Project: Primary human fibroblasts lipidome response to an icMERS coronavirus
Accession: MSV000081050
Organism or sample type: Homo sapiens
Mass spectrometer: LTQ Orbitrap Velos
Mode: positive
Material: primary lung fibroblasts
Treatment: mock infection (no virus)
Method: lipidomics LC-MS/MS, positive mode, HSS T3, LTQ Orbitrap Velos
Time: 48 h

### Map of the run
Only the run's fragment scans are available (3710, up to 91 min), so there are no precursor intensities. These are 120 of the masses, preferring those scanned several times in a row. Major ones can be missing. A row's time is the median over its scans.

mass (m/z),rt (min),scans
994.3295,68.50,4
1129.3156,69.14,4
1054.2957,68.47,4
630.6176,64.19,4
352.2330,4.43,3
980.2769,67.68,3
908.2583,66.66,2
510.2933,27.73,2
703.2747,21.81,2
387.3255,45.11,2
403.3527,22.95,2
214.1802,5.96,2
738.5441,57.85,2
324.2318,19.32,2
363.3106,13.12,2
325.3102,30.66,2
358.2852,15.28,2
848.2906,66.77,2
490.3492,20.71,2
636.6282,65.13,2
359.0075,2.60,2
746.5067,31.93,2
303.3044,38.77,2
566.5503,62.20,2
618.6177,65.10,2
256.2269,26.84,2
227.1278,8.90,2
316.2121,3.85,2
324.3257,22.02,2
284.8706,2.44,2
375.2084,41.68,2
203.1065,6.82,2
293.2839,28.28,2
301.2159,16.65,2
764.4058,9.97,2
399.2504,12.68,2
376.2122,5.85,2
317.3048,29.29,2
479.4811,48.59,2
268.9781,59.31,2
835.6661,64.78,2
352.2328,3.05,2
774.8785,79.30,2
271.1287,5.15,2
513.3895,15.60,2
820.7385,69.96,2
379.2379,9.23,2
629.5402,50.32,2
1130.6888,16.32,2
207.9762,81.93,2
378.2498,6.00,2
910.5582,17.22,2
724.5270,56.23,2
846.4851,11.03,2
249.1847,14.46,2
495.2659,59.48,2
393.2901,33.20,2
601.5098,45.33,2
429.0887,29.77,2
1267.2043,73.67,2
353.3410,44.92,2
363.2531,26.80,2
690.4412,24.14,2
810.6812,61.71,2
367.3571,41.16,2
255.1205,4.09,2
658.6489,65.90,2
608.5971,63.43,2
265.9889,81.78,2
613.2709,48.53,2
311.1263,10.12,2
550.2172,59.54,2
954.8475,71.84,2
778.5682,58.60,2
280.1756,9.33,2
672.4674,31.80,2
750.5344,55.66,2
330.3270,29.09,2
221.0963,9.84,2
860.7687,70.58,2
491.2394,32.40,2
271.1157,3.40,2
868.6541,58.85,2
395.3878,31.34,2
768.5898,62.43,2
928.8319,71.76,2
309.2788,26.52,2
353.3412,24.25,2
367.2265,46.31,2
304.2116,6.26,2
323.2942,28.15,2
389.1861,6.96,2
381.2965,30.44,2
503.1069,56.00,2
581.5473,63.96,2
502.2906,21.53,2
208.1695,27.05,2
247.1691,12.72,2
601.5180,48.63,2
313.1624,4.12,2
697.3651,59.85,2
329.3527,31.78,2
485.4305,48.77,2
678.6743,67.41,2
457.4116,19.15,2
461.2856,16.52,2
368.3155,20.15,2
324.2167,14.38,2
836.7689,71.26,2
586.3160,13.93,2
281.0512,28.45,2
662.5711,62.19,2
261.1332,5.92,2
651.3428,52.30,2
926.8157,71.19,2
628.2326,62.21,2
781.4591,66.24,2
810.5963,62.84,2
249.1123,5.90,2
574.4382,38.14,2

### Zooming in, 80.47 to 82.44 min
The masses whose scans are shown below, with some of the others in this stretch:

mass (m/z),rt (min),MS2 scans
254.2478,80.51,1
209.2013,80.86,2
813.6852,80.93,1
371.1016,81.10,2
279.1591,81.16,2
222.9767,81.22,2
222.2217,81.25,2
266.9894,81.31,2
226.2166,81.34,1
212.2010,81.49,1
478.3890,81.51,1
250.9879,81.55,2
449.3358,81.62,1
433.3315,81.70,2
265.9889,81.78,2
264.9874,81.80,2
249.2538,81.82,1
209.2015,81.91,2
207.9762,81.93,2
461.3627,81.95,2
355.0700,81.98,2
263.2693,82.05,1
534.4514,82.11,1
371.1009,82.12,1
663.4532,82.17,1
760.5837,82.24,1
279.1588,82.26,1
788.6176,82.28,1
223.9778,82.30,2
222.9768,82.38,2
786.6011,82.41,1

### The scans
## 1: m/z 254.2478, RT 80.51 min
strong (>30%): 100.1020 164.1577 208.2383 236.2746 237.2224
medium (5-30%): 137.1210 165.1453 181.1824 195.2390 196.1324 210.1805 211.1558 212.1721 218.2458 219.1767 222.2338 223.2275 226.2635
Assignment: Tentative composition C16H32NO+. Much of the strong signal is not assigned to this ion.

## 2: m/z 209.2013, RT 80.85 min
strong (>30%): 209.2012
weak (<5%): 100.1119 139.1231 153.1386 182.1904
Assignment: C13H25N2+; most likely C13H24N2 as [M+H]+. No structure assigned. (p = 0.82)

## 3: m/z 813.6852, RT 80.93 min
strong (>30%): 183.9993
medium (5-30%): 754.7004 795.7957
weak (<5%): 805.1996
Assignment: Tentative composition C47H94N2O6P+.

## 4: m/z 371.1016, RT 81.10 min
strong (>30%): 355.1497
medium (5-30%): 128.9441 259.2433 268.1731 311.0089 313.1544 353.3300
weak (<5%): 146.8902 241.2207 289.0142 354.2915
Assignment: Likely siloxane background ion. This scan alone may not settle the call. (p = 0.93)

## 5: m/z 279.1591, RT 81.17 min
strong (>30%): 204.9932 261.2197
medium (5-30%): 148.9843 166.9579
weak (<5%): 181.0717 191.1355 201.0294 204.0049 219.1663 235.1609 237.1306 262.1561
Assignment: Ion formula C16H23O4+; adduct and structure open. This scan alone may not settle the call. Much of the strong signal is not assigned to this ion.

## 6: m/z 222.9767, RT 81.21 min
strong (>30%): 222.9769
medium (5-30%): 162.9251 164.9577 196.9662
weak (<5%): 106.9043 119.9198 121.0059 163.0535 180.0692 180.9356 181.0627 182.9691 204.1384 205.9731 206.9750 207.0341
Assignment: Likely inorganic or metal-containing ion. (p = 0.80)

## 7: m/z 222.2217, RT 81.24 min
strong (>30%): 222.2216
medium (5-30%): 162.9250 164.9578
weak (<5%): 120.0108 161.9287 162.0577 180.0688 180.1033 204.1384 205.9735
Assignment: Tentative composition C15H28N+. This ion alone may not settle the call.

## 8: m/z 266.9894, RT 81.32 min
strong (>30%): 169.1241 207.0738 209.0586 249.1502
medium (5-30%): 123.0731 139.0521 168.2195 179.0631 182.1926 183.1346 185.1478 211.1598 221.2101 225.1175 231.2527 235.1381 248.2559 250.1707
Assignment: Likely inorganic or metal-containing ion. This scan alone may not settle the call. (p = 0.78)

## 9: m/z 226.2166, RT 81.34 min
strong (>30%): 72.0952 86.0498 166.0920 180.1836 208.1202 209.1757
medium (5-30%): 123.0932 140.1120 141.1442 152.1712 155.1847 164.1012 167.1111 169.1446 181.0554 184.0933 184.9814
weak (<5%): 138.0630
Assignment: Tentative composition C14H28NO+. This scan alone may not settle the call. Much of the strong signal is not assigned to this ion.

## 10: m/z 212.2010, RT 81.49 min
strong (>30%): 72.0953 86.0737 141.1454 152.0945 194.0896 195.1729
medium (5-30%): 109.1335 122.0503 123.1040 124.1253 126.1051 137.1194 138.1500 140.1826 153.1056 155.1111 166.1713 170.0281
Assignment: Tentative composition C13H26NO+. Much of the strong signal is not assigned to this ion.

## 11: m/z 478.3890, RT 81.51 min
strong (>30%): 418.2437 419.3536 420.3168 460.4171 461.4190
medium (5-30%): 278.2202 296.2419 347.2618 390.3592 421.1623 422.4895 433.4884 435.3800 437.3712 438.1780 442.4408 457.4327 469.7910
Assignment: Tentative composition C29H52NO4+. Much of the strong signal is not assigned to this ion.

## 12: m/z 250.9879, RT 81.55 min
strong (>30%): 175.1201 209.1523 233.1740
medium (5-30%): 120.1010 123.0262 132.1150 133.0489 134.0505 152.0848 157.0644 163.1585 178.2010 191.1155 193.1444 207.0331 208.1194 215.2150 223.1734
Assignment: Likely inorganic or metal-containing ion. This scan alone may not settle the call. (p = 0.78)

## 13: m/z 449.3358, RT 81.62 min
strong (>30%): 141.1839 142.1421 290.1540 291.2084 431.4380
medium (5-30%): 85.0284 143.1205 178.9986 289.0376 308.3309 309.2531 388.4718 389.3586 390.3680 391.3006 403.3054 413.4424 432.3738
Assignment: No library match. Formula: undetermined. By mass alone: 85.0284 C4H5O2+.

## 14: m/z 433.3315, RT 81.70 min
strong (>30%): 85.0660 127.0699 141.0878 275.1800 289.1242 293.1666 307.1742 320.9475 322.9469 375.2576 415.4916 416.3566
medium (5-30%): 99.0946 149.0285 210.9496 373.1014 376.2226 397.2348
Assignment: Tentative composition C27H45O4+. This scan alone may not settle the call. Much of the strong signal is not assigned to this ion.

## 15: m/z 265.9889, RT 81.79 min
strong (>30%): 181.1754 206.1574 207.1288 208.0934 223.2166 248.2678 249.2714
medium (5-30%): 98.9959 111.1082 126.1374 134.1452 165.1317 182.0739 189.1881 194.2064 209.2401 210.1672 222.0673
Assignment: Likely inorganic or metal-containing ion. This scan alone may not settle the call. (p = 0.78)

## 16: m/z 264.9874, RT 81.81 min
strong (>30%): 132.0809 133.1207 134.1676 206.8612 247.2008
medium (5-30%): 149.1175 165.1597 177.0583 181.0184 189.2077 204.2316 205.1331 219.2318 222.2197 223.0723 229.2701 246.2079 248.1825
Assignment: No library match. Formula: undetermined.

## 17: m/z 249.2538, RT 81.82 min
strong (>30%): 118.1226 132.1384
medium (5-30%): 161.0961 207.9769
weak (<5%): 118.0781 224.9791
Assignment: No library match. Formula: undetermined. By mass alone: 132.1384 C7H18NO+, 118.1226 C6H16NO+.

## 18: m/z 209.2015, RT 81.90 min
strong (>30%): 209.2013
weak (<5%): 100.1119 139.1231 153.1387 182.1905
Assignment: C13H25N2+; most likely C13H24N2 as [M+H]+. No structure assigned. (p = 0.82)

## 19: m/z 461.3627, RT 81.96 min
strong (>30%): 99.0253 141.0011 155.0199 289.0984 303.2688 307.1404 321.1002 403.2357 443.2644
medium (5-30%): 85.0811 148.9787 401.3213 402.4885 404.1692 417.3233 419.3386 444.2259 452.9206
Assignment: Tentative composition C29H49O4+. This scan alone may not settle the call. Much of the strong signal is not assigned to this ion.

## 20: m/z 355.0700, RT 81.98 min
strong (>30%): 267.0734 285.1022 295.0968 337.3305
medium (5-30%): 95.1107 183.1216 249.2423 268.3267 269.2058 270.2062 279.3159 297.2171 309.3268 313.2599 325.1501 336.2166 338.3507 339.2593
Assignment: Likely siloxane background ion. This scan alone may not settle the call. (p = 0.93)

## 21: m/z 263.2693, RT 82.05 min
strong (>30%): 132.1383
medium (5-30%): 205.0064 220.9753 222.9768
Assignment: Tentative composition C14H35N2O2+. (p = 0.81)

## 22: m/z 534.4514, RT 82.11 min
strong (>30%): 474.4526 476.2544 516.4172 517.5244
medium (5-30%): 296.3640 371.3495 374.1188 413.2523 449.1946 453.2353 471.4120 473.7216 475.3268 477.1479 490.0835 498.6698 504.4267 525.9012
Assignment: Tentative composition C33H60NO4+.

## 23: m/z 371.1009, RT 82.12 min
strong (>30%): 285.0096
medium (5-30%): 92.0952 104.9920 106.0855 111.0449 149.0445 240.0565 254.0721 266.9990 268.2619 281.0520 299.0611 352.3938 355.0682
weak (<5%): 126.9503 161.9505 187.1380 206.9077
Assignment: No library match. Formula: undetermined. By mass alone: 149.0445 C5H9O5+, 106.0855 C4H12NO2+.

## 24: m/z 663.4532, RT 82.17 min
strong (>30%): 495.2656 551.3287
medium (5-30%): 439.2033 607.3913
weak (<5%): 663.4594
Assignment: [M+H]+ of C42H63O4P, probably Tris(2,4-di-tert-butylphenyl)phosphate, CC(C)(C)c1ccc(OP(=O)(Oc2ccc(C(C)(C)C)cc2C(C)(C)C)Oc2ccc(C(C)(C)C)cc2C(C)(C)C)c(C(C)(C)C)c1. (p = 0.80). Likely class: Organic phosphoric acids and derivatives.
Possible structures for C42H63O4P [M+H]+ (probability): Tris(2,4-di-tert-butylphenyl)phosphate, CC(C)(C)c1ccc(OP(=O)(Oc2ccc(C(C)(C)C)cc2C(C)(C)C)Oc2ccc(C(C)(C)C)cc2C(C)(C)C)c(C(C)(C)C)c1 (0.80); tris(3,5-ditert-butylphenyl) phosphate, CC(C)(C)c1cc(OP(=O)(Oc2cc(C(C)(C)C)cc(C(C)(C)C)c2)Oc2cc(C(C)(C)C)cc(C(C)(C)C)c2)cc(C(C)(C)C)c1 (0.04); not listed (0.16)

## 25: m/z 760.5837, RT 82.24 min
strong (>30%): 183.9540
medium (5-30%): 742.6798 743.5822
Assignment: Ion formula C42H83NO8P+; adduct and structure open. This scan alone may not settle the call.

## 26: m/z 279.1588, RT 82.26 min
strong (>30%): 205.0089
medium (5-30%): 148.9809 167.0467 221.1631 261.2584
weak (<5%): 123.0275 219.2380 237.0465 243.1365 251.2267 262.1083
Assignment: Ion formula C16H23O4+; adduct and structure open. This scan alone may not settle the call. Much of the strong signal is not assigned to this ion.

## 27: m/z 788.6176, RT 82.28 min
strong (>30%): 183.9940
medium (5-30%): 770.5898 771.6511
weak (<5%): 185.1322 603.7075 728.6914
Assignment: Tentatively the lipid PC 36:1 (C44H86NO8P, [M+H]+). (p = 0.51)

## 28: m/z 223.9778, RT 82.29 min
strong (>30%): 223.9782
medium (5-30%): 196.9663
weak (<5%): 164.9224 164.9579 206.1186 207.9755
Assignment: Likely inorganic or metal-containing ion. (p = 0.80)

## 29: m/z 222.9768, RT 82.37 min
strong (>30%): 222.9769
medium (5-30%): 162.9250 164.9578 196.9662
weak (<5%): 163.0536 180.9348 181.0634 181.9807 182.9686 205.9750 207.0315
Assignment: Likely inorganic or metal-containing ion. (p = 0.80)

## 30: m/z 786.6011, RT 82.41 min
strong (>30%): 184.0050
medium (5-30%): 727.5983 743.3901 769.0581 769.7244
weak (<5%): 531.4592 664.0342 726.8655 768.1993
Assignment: Tentative composition C44H85NO8P+. This scan alone may not settle the call. Much of the strong signal is not assigned to this ion.

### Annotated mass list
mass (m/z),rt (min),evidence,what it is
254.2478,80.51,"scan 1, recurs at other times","tentatively C16H32NO+ (the spectrum may be mixed) (perhaps background, or a peak's tail)"
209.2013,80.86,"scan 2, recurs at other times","probably C13H24N2 [M+H]+ (perhaps background, or a peak's tail)"
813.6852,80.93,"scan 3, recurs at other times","tentatively C47H94N2O6P+ (perhaps background, or a peak's tail)"
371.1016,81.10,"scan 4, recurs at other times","probably a siloxane background ion (perhaps background, or a peak's tail)"
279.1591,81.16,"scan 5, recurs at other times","probably C16H23O4+ (the spectrum may be mixed) (perhaps background, or a peak's tail)"
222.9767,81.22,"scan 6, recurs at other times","probably an inorganic or metal-containing ion (perhaps background, or a peak's tail)"
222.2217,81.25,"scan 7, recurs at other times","tentatively C15H28N+ (perhaps background, or a peak's tail)"
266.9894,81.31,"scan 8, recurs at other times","probably an inorganic or metal-containing ion (perhaps background, or a peak's tail)"
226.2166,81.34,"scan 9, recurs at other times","tentatively C14H28NO+ (the spectrum may be mixed) (perhaps background, or a peak's tail)"
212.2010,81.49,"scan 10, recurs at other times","tentatively C13H26NO+ (the spectrum may be mixed) (perhaps background, or a peak's tail)"
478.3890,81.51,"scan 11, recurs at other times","tentatively C29H52NO4+ (the spectrum may be mixed) (perhaps background, or a peak's tail)"
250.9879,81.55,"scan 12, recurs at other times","probably an inorganic or metal-containing ion (perhaps background, or a peak's tail)"
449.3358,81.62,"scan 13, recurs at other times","unlabelled (perhaps background, or a peak's tail)"
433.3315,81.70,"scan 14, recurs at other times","tentatively C27H45O4+ (the spectrum may be mixed) (perhaps background, or a peak's tail)"
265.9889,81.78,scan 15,probably an inorganic or metal-containing ion
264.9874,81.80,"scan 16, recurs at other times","unlabelled (perhaps background, or a peak's tail)"
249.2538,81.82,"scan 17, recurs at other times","unlabelled (perhaps background, or a peak's tail)"
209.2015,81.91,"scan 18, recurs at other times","probably C13H24N2 [M+H]+ (perhaps background, or a peak's tail)"
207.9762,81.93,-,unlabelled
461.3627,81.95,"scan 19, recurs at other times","tentatively C29H49O4+ (the spectrum may be mixed) (perhaps background, or a peak's tail)"
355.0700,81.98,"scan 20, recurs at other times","probably a siloxane background ion (perhaps background, or a peak's tail)"
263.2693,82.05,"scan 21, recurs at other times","tentatively C14H35N2O2+ (perhaps background, or a peak's tail)"
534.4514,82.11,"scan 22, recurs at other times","tentatively C33H60NO4+ (perhaps background, or a peak's tail)"
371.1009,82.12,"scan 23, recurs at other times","unlabelled (perhaps background, or a peak's tail)"
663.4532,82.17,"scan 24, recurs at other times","likely Tris(2,4-di-tert-butylphenyl)phosphate, C42H63O4P [M+H]+, usually a lab contaminant (perhaps background, or a peak's tail)"
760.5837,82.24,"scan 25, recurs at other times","probably C42H83NO8P+ (perhaps background, or a peak's tail)"
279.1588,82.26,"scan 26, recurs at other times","probably C16H23O4+ (the spectrum may be mixed) (perhaps background, or a peak's tail)"
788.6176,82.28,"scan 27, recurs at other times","tentatively PC 36:1, C44H86NO8P [M+H]+ (perhaps background, or a peak's tail)"
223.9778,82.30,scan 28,probably an inorganic or metal-containing ion
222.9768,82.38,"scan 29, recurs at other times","probably an inorganic or metal-containing ion (perhaps background, or a peak's tail)"
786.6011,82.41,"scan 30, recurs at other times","tentatively C44H85NO8P+ (the spectrum may be mixed) (perhaps background, or a peak's tail)"